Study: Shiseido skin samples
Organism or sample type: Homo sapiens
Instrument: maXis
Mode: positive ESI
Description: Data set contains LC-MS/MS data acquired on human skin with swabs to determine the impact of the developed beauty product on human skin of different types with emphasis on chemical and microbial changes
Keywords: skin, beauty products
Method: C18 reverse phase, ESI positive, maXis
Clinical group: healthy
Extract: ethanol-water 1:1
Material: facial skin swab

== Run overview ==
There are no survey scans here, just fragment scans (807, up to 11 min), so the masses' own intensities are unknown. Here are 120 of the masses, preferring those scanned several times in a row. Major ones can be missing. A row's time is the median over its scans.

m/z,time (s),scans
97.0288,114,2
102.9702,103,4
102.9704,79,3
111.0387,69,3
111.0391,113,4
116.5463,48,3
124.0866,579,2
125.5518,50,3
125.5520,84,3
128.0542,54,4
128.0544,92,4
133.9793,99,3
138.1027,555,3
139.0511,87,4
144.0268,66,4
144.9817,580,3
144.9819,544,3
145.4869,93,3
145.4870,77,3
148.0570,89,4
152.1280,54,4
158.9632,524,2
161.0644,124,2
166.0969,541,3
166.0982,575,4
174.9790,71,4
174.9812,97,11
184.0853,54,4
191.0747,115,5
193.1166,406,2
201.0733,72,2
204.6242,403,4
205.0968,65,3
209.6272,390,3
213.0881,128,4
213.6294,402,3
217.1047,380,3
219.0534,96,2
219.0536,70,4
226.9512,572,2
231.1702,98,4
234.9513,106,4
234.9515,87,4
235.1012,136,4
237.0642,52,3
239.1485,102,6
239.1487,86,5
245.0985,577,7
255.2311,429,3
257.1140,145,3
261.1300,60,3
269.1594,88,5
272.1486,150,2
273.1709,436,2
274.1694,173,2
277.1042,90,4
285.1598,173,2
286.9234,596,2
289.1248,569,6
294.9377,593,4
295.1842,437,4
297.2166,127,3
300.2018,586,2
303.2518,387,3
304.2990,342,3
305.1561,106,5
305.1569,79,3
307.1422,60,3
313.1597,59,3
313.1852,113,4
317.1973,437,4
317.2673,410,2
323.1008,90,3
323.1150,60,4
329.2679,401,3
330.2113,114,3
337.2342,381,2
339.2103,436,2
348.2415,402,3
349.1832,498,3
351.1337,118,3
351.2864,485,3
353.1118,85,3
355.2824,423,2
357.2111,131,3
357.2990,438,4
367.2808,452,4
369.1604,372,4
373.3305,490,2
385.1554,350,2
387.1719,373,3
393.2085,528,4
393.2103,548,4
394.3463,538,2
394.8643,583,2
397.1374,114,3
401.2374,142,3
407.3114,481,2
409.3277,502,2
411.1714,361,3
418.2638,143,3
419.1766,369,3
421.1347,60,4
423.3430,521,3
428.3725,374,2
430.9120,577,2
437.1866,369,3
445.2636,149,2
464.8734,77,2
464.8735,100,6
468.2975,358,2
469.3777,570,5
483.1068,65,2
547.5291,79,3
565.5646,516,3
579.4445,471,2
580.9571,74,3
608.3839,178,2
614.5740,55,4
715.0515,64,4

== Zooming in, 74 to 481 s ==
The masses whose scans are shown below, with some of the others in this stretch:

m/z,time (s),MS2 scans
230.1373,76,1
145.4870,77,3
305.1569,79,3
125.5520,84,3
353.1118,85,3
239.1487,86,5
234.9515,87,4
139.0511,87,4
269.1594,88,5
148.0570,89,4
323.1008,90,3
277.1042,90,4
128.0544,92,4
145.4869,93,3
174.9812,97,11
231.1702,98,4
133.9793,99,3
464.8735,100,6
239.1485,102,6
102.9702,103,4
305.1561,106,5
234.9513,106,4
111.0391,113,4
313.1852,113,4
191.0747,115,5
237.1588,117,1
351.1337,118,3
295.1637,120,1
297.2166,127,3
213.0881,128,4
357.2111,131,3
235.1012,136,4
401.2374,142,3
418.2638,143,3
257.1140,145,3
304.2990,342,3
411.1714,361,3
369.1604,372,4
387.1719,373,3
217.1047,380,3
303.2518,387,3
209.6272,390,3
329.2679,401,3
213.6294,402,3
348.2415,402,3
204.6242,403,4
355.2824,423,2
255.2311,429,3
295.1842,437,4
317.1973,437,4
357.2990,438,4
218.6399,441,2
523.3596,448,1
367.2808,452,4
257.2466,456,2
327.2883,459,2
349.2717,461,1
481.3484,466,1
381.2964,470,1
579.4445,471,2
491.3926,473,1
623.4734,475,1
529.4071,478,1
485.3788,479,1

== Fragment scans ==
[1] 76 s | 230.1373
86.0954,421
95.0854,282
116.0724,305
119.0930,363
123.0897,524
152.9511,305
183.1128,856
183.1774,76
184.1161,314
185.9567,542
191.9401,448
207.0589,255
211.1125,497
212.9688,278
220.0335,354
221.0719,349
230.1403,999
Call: Low-mass fragments fit 86.0954 C5H12N+. Possible markers: 86.0954 (leucine or isoleucine immonium). No formula scored well. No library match.

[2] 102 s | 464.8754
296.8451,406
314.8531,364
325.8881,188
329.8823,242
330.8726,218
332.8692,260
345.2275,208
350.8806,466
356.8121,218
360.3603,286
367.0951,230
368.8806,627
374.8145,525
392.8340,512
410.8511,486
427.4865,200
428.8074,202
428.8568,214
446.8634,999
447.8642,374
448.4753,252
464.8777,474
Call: Neutral losses: H2O to 446.8634, 2 H2O to 428.8568. No formula scored well. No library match.

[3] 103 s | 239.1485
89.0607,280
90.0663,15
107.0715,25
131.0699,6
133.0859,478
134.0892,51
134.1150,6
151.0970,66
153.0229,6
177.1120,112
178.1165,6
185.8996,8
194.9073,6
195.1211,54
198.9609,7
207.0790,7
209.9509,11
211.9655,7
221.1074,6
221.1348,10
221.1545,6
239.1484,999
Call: Likely pentaethylene glycol, OCCOCCOCCOCCOCCO (C10H22O6, [M+H]+). Estimated probability 0.87. Likely class: Organooxygen compounds.
Peak formulas, by exact mass:
- 89.0607 C4H9O2+ loss of C6H14O4
- 107.0715 C4H11O3+ loss of C6H12O3
- 133.0859 C6H13O3+ loss of C4H10O3
- 151.0970 C6H15O4+ loss of C4H8O2
- 177.1120 C8H17O4+ loss of C2H6O2
- 195.1211 C8H19O5+ loss of C2H4O
- 239.1484 C10H23O6+ precursor
Structure candidates for C10H22O6 [M+H]+, most likely first:
- pentaethylene glycol, OCCOCCOCCOCCOCCO, p=0.87
- none of these, p=0.13

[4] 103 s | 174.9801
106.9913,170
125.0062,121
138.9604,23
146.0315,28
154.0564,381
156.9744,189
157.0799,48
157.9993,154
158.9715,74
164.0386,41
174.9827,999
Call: Reads as inorganic or metal-containing ion. A better scan would help confirm this. Estimated probability 0.68.

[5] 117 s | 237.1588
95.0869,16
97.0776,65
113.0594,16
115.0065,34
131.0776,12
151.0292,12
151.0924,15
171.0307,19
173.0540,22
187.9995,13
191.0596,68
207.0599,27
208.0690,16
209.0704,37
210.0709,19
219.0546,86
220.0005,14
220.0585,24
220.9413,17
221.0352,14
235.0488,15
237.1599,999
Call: Low-mass fragments fit 97.0776 C5H9N2+, 95.0869 C7H11+. No formula scored well. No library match.

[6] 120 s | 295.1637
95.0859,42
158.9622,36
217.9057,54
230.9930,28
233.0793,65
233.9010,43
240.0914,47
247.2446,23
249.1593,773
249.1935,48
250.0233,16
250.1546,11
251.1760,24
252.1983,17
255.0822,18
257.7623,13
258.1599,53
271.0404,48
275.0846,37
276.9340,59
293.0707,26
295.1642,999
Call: C15H23N2O4+; most likely C15H22N2O4 as [M+H]+. No structure assigned. A better scan would help confirm this. Estimated probability 0.76.
Peak formulas, by exact mass:
- 95.0859 C7H11+
- 249.1593 C14H21N2O2+ loss of CH2O2
- 295.1642 C15H23N2O4+ precursor
Structure candidates for C15H22N2O4 [M+H]+, most likely first:
- H-Tyr-Leu-OH, CC(C)CC(NC(=O)C(N)Cc1ccc(O)cc1)C(=O)O, p=0.10
- none of these, p=0.90

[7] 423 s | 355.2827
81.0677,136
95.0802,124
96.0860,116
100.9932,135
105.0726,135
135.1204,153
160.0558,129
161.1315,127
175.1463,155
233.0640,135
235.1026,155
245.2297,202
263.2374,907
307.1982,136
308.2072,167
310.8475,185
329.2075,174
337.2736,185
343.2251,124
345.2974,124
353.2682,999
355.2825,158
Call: Tentative composition C21H39O4+.

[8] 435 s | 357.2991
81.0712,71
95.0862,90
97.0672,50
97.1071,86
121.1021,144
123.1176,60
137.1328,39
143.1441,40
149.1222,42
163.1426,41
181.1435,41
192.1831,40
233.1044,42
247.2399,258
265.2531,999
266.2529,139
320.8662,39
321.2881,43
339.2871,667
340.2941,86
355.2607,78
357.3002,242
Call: C21H41O4+; most likely C21H40O4 as [M+H]+. No structure assigned. Estimated probability 0.94. Likely class: Glycerolipids.
Peak formulas, by exact mass:
- 81.0712 C6H9+
- 95.0862 C7H11+
- 121.1021 C9H13+
- 123.1176 C9H15+
- 247.2399 C18H31+
- 265.2531 C18H33O+ loss of C3H8O3
- 339.2871 C21H39O3+ loss of H2O
- 357.3002 C21H41O4+ precursor

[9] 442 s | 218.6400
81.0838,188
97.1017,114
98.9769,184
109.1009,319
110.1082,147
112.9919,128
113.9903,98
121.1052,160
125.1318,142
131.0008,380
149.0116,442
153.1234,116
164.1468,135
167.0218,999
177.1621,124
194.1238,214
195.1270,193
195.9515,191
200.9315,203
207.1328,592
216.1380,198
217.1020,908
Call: No formula scored well. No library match.

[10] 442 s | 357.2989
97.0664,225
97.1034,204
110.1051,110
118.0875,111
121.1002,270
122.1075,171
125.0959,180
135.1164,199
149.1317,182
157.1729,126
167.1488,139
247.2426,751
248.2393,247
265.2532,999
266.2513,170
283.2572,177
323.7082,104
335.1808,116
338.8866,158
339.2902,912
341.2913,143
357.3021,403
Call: C21H41O4+; most likely C21H40O4 as [M+H]+. No structure assigned. Estimated probability 0.90.
Peak formulas, by exact mass:
- 97.0664 C6H9O+
- 121.1002 C9H13+
- 125.0959 C8H13O+
- 135.1164 C10H15+
- 149.1317 C11H17+
- 247.2426 C18H31+
- 265.2532 C18H33O+ loss of C3H8O3
- 339.2902 C21H39O3+ loss of H2O
- 357.3021 C21H41O4+ precursor

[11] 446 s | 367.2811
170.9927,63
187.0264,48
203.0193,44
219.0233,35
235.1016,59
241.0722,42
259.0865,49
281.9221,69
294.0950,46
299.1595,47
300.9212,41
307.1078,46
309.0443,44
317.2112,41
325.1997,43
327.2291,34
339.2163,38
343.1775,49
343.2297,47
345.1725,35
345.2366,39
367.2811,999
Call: Composition C20H40NaO4+; not identified further. This ion alone may not settle the call.

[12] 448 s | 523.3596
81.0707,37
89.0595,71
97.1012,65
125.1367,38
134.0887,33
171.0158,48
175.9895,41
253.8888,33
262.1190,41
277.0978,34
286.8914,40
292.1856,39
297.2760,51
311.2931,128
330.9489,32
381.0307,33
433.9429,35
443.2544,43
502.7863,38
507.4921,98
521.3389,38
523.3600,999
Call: Low-mass fragments fit 97.1012 C7H13+, 89.0595 C4H9O2+, 81.0707 C6H9+. Possible markers: 89.0595 (polyethylene glycol unit). No formula scored well. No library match.

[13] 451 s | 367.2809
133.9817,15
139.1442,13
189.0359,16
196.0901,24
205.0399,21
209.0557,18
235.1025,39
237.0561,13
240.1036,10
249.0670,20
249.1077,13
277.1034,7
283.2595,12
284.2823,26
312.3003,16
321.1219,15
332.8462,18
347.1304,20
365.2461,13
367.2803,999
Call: Tentative composition C20H40NaO4+. This ion alone may not settle the call.

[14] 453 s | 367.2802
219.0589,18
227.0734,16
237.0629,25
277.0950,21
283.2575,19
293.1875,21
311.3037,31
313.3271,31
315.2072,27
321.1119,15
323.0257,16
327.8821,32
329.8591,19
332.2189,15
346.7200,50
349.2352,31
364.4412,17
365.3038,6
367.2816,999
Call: Tentative composition C20H40NaO4+. This ion alone may not settle the call.

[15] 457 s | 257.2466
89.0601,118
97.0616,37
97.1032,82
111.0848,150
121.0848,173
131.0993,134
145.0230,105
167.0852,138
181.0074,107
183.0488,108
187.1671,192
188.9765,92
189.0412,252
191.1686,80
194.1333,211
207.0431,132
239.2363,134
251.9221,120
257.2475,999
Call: Tentative composition C16H33O2+. A better scan would help confirm this. Some main peaks are unassigned, so the spectrum may be mixed.

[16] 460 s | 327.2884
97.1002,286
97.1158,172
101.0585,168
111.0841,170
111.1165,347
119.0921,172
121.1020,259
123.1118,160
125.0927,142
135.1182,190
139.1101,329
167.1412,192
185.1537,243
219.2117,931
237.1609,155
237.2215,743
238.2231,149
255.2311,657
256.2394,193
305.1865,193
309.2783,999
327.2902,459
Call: Tentative composition C20H39O3+. Estimated probability 0.62.
Peak formulas, by exact mass:
- 97.1002 C7H13+
- 101.0585 C5H9O2+
- 111.1165 C8H15+
- 121.1020 C9H13+
- 135.1182 C10H15+
- 139.1101 C9H15O+ loss of C11H24O2
- 185.1537 C11H21O2+ loss of C9H18O
- 237.2215 C16H29O+ loss of C4H10O2
- 255.2311 C16H31O2+ loss of C4H8O
- 309.2783 C20H37O2+ loss of H2O
- 327.2902 C20H39O3+ precursor
Structure candidates for C20H38O3 [M+H]+, most likely first:
- 1-hydroxybutan-2-yl (Z)-hexadec-9-enoate, CCCCCCC=CCCCCCCCC(=O)OC(CC)CO, p=0.22
- 2-hydroxybutyl (Z)-hexadec-9-enoate, CCCCCCC=CCCCCCCCC(=O)OCC(O)CC, p=0.11
- (3-hydroxy-2-methylpropyl) (Z)-hexadec-9-enoate, CCCCCCC=CCCCCCCCC(=O)OCC(C)CO, p=0.06
- none of these, p=0.61

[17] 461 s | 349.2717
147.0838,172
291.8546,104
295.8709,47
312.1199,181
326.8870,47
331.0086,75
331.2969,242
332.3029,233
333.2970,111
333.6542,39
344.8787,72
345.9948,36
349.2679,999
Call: Tentative composition C20H38NaO3+. This ion alone may not settle the call.

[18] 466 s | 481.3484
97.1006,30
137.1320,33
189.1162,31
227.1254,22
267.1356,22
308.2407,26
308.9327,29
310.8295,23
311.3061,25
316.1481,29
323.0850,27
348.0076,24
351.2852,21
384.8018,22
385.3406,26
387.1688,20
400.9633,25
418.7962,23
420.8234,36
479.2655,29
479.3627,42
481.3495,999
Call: Composition C26H50NaO6+; not identified further. This ion alone may not settle the call.

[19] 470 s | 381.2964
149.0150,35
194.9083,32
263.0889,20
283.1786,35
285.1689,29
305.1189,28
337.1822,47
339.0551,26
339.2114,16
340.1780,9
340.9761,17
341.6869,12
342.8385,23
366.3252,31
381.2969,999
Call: Tentative composition C21H42NaO4+. This ion alone may not settle the call.

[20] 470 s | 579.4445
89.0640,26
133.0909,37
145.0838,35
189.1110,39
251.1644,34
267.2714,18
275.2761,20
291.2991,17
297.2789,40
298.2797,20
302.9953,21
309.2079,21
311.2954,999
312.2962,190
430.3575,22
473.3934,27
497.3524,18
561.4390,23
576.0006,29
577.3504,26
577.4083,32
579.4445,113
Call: Tentative composition C31H63O9+. Estimated probability 0.55.
Peak formulas, by exact mass:
- 297.2789 C19H37O2+
- 311.2954 C20H39O2+
- 579.4445 C31H63O9+ precursor
Structure candidates for C31H62O9 [M+H]+, most likely first:
- CCCCCCCCCCCCCCCCCC(=O)OCCOCCOCCOCCOCCOCC(O)CO, p=0.34
- none of these, p=0.66

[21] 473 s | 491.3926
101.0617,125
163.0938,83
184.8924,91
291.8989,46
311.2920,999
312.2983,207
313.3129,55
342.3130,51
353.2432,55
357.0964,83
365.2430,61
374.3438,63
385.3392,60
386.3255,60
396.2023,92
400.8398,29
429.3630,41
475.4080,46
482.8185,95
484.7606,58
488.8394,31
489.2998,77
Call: C27H55O7+; most likely C27H54O7 as [M+H]+. No structure assigned. Estimated probability 0.93. Likely class: Glycerolipids. A better scan would help confirm this.
Peak formulas, by exact mass:
- 101.0617 C5H9O2+
- 311.2920 C20H39O2+ loss of C7H16O5
- 313.3129 C20H41O2+ loss of C7H14O5
- 429.3630 C25H49O5+ loss of C2H6O2

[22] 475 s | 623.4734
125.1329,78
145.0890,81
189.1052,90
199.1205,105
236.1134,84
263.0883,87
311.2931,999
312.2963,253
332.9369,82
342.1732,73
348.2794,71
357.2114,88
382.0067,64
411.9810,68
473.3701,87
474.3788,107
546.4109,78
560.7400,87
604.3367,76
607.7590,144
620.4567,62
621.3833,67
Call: C33H67O10+; most likely C33H66O10 as [M+H]+. No structure assigned. Estimated probability 0.77. Likely class: Glycerolipids. A better scan would help confirm this.
Peak formulas, by exact mass:
- 125.1329 C9H17+
- 311.2931 C20H39O2+
- 357.2114 C15H33O9+

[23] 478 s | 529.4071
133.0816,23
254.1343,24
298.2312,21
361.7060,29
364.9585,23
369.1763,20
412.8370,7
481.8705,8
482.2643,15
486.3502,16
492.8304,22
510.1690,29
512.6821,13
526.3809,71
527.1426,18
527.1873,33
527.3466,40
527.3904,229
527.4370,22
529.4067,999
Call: Composition C28H58NaO7+; not identified further. This ion alone may not settle the call.

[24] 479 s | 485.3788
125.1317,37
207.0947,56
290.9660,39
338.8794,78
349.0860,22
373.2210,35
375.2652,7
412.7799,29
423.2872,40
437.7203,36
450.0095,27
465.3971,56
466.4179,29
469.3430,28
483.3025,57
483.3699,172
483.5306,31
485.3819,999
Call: Tentative composition C26H54NaO6+. This ion alone may not settle the call.

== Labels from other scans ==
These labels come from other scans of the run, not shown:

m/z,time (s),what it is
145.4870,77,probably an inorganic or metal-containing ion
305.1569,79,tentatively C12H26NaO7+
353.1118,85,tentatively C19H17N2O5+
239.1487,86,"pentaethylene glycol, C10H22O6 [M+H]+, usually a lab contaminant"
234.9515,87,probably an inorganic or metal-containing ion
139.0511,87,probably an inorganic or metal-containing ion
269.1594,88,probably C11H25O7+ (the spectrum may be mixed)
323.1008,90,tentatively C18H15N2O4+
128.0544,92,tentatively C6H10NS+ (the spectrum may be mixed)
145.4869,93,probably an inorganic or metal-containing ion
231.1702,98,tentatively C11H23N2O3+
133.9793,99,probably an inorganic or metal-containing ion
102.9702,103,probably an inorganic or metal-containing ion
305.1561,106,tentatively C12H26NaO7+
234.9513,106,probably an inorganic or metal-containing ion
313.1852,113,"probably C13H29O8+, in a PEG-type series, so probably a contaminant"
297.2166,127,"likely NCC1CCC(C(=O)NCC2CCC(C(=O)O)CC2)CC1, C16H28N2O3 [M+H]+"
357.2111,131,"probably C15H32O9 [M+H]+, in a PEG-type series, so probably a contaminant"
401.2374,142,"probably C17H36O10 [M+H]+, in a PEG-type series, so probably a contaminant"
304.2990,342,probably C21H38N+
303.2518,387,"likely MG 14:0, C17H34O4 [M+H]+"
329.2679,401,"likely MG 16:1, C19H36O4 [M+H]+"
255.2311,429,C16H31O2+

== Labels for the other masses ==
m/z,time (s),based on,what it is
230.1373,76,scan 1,unknown
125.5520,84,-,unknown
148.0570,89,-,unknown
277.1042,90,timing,"probably [M+K]+ of the molecule that gives 239.1487 (pentaethylene glycol), usually a lab contaminant"
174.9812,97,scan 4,probably an inorganic or metal-containing ion
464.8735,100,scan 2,unknown
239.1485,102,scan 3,"likely pentaethylene glycol, C10H22O6 [M+H]+, usually a lab contaminant"
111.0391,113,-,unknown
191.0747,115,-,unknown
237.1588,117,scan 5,unknown
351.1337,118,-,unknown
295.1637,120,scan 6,probably C15H22N2O4 [M+H]+
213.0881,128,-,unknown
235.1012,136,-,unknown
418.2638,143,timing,"probably [M+NH4]+ of the molecule that gives 401.2374 (C17H36O10), in a PEG-type series, so probably a contaminant"
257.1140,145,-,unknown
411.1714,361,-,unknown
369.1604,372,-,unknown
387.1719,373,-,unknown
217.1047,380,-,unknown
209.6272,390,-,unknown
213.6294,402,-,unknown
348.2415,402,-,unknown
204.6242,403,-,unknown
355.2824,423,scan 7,tentatively C21H39O4+
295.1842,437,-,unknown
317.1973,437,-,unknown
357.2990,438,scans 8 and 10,probably C21H40O4 [M+H]+
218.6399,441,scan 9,unknown
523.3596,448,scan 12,unknown
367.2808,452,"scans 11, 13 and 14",probably C20H40NaO4+
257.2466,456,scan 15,tentatively C16H33O2+ (the spectrum may be mixed)
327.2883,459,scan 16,tentatively C20H39O3+
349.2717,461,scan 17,tentatively C20H38NaO3+
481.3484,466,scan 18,probably C26H50NaO6+
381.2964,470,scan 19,tentatively C21H42NaO4+
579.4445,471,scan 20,tentatively C31H63O9+
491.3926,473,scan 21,probably C27H54O7 [M+H]+
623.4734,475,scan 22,probably C33H66O10 [M+H]+
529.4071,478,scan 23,probably C28H58NaO7+
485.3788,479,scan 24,tentatively C26H54NaO6+

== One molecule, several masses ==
- At 86 s, 2 masses probably come from one molecule, pentaethylene glycol (C10H22O6), usually a lab contaminant: 239.1487 [M+H]+ and 277.1042 [M+K]+.
- At 142 s, 2 masses probably come from one molecule, C17H36O10, in a PEG-type series, so probably a contaminant: 401.2374 [M+H]+ and 418.2638 [M+NH4]+.